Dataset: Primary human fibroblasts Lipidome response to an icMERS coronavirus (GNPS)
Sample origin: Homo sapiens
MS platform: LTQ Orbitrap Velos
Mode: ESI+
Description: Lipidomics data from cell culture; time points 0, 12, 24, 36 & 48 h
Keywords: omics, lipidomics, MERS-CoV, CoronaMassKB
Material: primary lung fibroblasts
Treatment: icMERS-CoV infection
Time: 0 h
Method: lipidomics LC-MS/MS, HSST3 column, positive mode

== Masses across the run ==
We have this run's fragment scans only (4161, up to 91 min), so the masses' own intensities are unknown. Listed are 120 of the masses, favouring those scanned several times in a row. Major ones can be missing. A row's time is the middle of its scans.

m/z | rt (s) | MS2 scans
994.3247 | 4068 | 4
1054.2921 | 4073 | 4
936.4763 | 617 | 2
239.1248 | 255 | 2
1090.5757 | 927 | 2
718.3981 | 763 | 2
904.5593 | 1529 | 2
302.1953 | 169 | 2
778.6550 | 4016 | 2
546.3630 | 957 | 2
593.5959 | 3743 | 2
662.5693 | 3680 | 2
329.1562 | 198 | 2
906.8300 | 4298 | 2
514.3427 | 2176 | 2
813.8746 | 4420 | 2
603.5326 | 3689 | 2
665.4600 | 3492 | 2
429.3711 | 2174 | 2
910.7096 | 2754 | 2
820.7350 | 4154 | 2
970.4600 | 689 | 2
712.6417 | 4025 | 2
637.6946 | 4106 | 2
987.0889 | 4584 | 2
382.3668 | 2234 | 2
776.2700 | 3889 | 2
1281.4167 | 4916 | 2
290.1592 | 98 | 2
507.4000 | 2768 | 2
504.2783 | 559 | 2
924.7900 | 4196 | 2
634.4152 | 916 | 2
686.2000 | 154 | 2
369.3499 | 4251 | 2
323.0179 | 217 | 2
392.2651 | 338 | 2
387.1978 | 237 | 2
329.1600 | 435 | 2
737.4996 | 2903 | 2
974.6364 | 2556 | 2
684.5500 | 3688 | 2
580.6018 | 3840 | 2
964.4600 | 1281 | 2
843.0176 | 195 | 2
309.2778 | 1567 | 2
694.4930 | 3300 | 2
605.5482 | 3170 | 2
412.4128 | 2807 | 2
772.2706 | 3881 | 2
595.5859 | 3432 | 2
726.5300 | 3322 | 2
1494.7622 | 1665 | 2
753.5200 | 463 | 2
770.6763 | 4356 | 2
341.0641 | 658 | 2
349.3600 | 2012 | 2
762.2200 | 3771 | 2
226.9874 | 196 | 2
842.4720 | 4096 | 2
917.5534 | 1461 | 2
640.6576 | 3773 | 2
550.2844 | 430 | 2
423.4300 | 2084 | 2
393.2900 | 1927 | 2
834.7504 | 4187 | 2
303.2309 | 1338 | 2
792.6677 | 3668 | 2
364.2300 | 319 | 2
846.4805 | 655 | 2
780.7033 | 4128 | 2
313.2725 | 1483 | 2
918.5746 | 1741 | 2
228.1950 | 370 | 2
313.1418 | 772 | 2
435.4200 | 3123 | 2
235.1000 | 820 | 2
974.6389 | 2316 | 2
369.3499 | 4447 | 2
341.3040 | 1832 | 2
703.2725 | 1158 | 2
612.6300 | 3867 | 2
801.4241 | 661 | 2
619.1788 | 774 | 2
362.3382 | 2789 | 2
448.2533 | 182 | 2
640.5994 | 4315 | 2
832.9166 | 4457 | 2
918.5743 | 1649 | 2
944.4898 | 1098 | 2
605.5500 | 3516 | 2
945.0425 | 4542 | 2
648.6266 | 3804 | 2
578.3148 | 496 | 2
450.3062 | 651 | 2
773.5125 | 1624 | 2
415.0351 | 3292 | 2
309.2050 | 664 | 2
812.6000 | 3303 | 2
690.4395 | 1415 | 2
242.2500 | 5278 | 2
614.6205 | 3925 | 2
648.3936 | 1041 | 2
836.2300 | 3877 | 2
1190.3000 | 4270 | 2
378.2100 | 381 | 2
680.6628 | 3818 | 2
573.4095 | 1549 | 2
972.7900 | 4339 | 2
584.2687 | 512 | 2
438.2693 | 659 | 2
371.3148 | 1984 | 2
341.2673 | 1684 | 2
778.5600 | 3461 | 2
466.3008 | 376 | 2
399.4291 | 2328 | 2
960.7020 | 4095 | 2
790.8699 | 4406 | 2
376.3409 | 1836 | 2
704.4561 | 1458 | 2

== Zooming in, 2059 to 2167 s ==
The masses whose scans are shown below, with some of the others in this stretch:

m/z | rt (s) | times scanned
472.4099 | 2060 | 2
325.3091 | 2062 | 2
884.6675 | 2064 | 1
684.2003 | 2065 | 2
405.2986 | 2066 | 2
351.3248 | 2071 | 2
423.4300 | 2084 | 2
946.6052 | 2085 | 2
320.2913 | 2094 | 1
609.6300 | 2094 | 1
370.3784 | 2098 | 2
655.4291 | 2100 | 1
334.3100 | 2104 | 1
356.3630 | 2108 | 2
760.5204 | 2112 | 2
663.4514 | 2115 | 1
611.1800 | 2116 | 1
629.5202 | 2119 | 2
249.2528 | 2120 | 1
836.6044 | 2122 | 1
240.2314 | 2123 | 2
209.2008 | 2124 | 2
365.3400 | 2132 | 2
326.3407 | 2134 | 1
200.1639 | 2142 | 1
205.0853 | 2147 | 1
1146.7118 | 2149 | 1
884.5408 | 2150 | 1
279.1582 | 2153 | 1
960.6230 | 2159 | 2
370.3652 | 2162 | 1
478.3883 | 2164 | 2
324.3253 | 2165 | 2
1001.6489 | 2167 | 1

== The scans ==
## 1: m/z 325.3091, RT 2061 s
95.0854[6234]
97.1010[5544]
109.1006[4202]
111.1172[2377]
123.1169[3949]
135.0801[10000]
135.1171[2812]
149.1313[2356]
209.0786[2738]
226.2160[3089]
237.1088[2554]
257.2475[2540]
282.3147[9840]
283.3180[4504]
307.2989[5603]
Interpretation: Ion C21H41O2+, likely [M+H]+ of C21H40O2; structure open.
Peak assignments: 95.0854: C7H11+ | 97.1010: C7H13+ | 109.1006: C8H13+ | 111.1172: C8H15+ | 123.1169: C9H15+ | 135.1171: C10H15+ | 149.1313: C11H17+ | 257.2475: C16H33O2+ (C5H8 lost) | 307.2989: C21H39O+ (H2O lost)

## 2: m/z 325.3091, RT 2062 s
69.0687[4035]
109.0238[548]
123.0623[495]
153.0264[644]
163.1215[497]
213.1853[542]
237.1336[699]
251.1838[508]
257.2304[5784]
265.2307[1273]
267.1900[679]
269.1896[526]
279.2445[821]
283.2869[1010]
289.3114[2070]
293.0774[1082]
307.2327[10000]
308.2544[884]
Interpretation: Ion formula probably C21H41O2+. This scan alone may not settle the call.

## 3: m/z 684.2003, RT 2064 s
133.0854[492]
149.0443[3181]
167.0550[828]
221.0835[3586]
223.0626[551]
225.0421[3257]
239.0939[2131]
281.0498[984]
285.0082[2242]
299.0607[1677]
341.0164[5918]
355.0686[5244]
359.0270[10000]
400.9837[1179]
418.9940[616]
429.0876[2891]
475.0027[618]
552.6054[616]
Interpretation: Reads as siloxane background ion.

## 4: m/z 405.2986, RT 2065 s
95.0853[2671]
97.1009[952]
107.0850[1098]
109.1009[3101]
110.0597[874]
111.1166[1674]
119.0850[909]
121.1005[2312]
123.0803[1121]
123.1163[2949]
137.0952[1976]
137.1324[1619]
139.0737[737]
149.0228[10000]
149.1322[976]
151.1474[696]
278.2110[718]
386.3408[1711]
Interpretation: Ion formula probably C25H41O4+.
Peak assignments: 95.0853: C7H11+ | 97.1009: C7H13+ | 107.0850: C8H11+ | 109.1009: C8H13+ | 111.1166: C8H15+ | 119.0850: C9H11+ | 121.1005: C9H13+ | 123.0803: C8H11O+ | 123.1163: C9H15+ | 137.0952: C9H13O+ | 137.1324: C10H17+ | 149.0228: C8H5O3+ | 149.1322: C11H17+ | 151.1474: C11H19+

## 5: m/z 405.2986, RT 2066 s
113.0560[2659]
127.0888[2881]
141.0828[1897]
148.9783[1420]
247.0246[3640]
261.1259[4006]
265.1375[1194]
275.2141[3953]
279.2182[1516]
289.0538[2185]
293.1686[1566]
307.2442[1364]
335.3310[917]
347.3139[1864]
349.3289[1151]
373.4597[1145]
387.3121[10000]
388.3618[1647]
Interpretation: Ion formula probably C25H41O4+. This scan alone may not settle the call. Some main peaks are unassigned, so the spectrum may be mixed.

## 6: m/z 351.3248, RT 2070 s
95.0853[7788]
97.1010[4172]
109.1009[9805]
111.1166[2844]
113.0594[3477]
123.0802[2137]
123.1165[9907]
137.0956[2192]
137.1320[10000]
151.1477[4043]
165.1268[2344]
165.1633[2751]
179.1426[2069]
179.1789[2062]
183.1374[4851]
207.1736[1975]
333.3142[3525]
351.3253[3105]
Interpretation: The ion is C23H43O2+.
Peak assignments: 95.0853: C7H11+ | 97.1010: C7H13+ | 109.1009: C8H13+ | 111.1166: C8H15+ | 113.0594: C6H9O2+ | 123.0802: C8H11O+ | 123.1165: C9H15+ | 137.0956: C9H13O+ | 137.1320: C10H17+ | 151.1477: C11H19+ | 165.1268: C11H17O+ | 165.1633: C12H21+ | 179.1426: C12H19O+ | 179.1789: C13H23+ | 183.1374: C11H19O2+ | 207.1736: C14H23O+ | 333.3142: C23H41O+ (H2O lost) | 351.3253: precursor

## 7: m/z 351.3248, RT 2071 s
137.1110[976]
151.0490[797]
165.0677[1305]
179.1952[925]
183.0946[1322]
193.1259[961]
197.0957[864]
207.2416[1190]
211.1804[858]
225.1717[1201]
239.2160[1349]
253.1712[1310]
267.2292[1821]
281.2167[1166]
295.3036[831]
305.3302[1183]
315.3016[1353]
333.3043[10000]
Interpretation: The ion is C23H43O2+. This scan alone may not settle the call. Some main peaks are unassigned, so the spectrum may be mixed.

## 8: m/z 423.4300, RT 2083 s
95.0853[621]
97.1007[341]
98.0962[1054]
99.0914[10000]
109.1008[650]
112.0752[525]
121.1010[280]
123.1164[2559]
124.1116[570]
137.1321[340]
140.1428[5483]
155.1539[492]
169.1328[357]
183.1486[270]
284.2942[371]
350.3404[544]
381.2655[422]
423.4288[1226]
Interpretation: Ion C27H55N2O+, likely [M+H]+ of C27H54N2O; structure open.
Peak assignments: 95.0853: C7H11+ | 98.0962: C6H12N+ | 99.0914: C5H11N2+ | 109.1008: C8H13+ | 112.0752: C6H10NO+ | 123.1164: C9H15+ | 124.1116: C8H14N+ | 140.1428: C9H18N+ | 155.1539: C9H19N2+ | 350.3404: C23H44NO+ (C4H11N lost) | 423.4288: precursor
Chance of each structure for C27H54N2O [M+H]+: 46% N-(2,2,6,6-tetramethylpiperidin-4-yl)octadecanamide, CCCCCCCCCCCCCCCCCC(=O)NC1CC(C)(C)NC(C)(C)C1 | 54% not listed

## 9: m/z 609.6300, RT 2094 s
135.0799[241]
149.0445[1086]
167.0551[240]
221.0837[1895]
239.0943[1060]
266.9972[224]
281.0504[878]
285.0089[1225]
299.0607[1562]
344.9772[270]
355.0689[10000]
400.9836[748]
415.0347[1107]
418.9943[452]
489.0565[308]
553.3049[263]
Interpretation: Reads as siloxane background ion.

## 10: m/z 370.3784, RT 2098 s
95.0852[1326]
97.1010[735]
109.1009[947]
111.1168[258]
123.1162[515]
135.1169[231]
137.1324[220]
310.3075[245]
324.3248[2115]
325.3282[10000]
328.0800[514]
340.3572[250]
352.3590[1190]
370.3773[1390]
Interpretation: Fragments with one fitting formula: 123.1162 C9H15+, 109.1009 C8H13+, 97.1010 C7H13+, 95.0852 C7H11+.

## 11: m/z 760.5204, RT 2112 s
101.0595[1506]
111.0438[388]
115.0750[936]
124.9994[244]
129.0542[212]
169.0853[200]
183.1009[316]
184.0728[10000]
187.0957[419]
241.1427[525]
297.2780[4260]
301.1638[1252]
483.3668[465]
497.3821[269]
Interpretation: [M+H]+ of PC O-36:8, C44H74NO7P (rule-based lipid annotation). Sum composition; the individual chains are not resolved.
Peak assignments: 101.0595: C5H9O2+ | 115.0750: C6H11O2+ | 184.0728: C5H15NO4P+ | 187.0957: C9H15O4+ | 241.1427: C13H21O4+ | 297.2780: C19H37O2+

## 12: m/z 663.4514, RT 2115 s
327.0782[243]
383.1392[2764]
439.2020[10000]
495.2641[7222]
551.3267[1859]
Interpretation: [M+H]+ of C42H63O4P; probably Tris(2,4-di-tert-butylphenyl)phosphate, CC(C)(C)c1ccc(OP(=O)(Oc2ccc(C(C)(C)C)cc2C(C)(C)C)Oc2ccc(C(C)(C)C)cc2C(C)(C)C)c(C(C)(C)C)c1 or a near isomer. Class: Organic phosphoric acids and derivatives.
Peak assignments: 383.1392: C22H24O4P+ | 439.2020: C26H32O4P+ | 495.2641: C30H40O4P+ | 551.3267: C34H48O4P+
Chance of each structure for C42H63O4P [M+H]+: 45% Tris(2,4-di-tert-butylphenyl)phosphate, CC(C)(C)c1ccc(OP(=O)(Oc2ccc(C(C)(C)C)cc2C(C)(C)C)Oc2ccc(C(C)(C)C)cc2C(C)(C)C)c(C(C)(C)C)c1 | 3% tris(3,5-ditert-butylphenyl) phosphate, CC(C)(C)c1cc(OP(=O)(Oc2cc(C(C)(C)C)cc(C(C)(C)C)c2)Oc2cc(C(C)(C)C)cc(C(C)(C)C)c2)cc(C(C)(C)C)c1 | 52% not listed

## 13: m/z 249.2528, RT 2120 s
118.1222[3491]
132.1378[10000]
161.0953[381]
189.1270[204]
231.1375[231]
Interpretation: Fragments with one fitting formula: 132.1378 C7H18NO+, 118.1222 C6H16NO+.

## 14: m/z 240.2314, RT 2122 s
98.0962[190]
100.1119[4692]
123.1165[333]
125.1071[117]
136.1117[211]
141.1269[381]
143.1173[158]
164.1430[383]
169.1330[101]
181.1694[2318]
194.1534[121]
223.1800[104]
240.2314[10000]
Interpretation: Ion formula probably C15H30NO+.
Peak assignments: 98.0962: C6H12N+ | 100.1119: C6H14N+ | 123.1165: C9H15+ | 141.1269: C9H17O+ (C6H13N lost) | 240.2314: precursor

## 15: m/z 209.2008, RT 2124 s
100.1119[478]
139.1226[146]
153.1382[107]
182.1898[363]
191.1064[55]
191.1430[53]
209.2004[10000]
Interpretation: Ion C13H25N2+, likely [M+H]+ of C13H24N2; structure open.
Peak assignments: 100.1119: C6H14N+ | 139.1226: C8H15N2+ (C5H10 lost) | 153.1382: C9H17N2+ (C4H8 lost) | 182.1898: C12H24N+ (HCN lost) | 209.2004: precursor

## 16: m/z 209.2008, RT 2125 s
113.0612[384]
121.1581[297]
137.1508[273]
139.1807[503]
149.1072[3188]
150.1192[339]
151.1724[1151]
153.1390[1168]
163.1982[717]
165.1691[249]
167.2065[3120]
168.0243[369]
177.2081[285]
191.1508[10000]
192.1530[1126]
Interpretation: The ion is C13H25N2+. This scan alone may not settle the call. Some main peaks are unassigned, so the spectrum may be mixed.

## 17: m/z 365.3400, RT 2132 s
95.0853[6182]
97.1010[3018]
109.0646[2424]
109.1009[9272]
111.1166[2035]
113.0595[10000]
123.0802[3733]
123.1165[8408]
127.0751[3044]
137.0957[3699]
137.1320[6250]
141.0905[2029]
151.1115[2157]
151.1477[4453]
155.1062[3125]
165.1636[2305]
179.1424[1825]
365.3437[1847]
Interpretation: The ion is C24H45O2+.
Peak assignments: 95.0853: C7H11+ | 97.1010: C7H13+ | 109.0646: C7H9O+ | 109.1009: C8H13+ | 111.1166: C8H15+ | 113.0595: C6H9O2+ | 123.0802: C8H11O+ | 123.1165: C9H15+ | 127.0751: C7H11O2+ | 137.0957: C9H13O+ | 137.1320: C10H17+ | 141.0905: C8H13O2+ | 151.1115: C10H15O+ | 151.1477: C11H19+ | 155.1062: C9H15O2+ | 165.1636: C12H21+ | 179.1424: C12H19O+ | 365.3437: precursor

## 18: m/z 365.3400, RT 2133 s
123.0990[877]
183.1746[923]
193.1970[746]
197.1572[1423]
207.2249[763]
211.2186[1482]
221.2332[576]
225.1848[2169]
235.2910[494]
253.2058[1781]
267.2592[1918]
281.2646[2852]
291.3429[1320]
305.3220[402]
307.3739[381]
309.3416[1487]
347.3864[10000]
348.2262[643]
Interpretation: The ion is C24H45O2+. This scan alone may not settle the call. Some main peaks are unassigned, so the spectrum may be mixed.

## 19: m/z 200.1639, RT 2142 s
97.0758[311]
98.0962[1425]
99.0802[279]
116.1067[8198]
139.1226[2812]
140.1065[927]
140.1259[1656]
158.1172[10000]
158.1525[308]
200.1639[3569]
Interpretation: Ion C11H22NO2+, likely [M+H]+ of C11H21NO2; structure open.
Peak assignments: 98.0962: C6H12N+ | 116.1067: C6H14NO+ (C5H8O lost) | 140.1065: C8H14NO+ (C3H8O lost) | 158.1172: C8H16NO2+ (C3H6 lost) | 200.1639: precursor

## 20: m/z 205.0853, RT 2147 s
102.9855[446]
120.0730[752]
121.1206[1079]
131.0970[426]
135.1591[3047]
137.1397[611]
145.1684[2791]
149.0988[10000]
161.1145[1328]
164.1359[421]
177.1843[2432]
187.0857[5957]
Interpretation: The ion is C12H13O3+. This scan alone may not settle the call. Some main peaks are unassigned, so the spectrum may be mixed.

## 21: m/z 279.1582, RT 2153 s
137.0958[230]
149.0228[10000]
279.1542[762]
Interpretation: [M+H]+ of C16H22O4; a weak lead is Dibutyl phthalate, CCCCOC(=O)c1ccccc1C(=O)OCCCC or something close to it. Class: Benzene and substituted derivatives.
Peak assignments: 149.0228: C8H5O3+

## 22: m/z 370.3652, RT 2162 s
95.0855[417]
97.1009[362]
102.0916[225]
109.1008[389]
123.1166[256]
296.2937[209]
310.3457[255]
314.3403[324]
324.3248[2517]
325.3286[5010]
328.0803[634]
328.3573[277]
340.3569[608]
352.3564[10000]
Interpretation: Losses from the precursor: H2O to 352.3564, C2H6O to 324.3248.

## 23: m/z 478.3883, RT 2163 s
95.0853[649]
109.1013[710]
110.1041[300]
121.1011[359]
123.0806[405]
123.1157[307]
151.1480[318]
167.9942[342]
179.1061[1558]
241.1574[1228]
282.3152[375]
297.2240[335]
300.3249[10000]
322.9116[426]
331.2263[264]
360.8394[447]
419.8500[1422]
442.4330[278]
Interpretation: Ion formula probably C29H52NO4+.
Peak assignments: 95.0853: C7H11+ | 109.1013: C8H13+ | 123.0806: C8H11O+ | 179.1061: C11H15O2+ | 241.1574: C17H21O+ | 300.3249: C19H42NO+

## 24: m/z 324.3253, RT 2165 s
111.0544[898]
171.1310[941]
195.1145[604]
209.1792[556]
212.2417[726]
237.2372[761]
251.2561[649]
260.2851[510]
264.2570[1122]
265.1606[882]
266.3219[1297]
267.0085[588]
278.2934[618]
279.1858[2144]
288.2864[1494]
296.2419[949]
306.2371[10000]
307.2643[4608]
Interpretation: Ion formula probably C21H42NO+. This scan alone may not settle the call.

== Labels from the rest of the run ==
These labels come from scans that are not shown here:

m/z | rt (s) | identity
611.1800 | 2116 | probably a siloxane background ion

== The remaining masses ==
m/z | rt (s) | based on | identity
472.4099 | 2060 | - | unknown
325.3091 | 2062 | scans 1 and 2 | probably C21H40O2 [M+H]+
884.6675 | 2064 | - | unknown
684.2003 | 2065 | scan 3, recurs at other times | probably a siloxane background ion (perhaps background, or a peak's tail)
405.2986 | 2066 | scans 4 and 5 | tentatively C25H41O4+
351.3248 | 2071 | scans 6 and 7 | C23H43O2+
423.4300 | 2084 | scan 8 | probably C27H54N2O [M+H]+
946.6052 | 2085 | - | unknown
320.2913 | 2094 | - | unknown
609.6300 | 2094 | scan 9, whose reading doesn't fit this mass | unknown
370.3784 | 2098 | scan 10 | unknown
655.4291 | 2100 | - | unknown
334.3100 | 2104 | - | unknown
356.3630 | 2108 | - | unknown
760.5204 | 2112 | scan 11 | PC O-36:8, C44H74NO7P [M+H]+
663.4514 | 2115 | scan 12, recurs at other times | likely Tris(2,4-di-tert-butylphenyl)phosphate or an isomer, C42H63O4P [M+H]+, usually a lab contaminant (perhaps background, or a peak's tail)
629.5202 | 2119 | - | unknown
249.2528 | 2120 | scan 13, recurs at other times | unknown (perhaps background, or a peak's tail)
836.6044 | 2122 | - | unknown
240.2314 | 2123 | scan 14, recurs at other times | tentatively C15H30NO+ (perhaps background, or a peak's tail)
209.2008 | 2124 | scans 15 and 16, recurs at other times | probably C13H24N2 [M+H]+ (perhaps background, or a peak's tail)
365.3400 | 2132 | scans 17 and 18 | C24H45O2+
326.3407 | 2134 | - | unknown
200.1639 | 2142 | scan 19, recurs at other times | probably C11H21NO2 [M+H]+ (perhaps background, or a peak's tail)
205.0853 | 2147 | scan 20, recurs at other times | probably C12H13O3+ (the spectrum may be mixed) (perhaps background, or a peak's tail)
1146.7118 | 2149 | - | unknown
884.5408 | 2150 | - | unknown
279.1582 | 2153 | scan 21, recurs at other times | tentatively Dibutyl phthalate or an isomer, C16H22O4 [M+H]+, usually a lab contaminant (perhaps background, or a peak's tail)
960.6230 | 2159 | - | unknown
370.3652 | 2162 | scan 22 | unknown
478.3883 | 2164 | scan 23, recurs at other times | tentatively C29H52NO4+ (perhaps background, or a peak's tail)
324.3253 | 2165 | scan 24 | tentatively C21H42NO+
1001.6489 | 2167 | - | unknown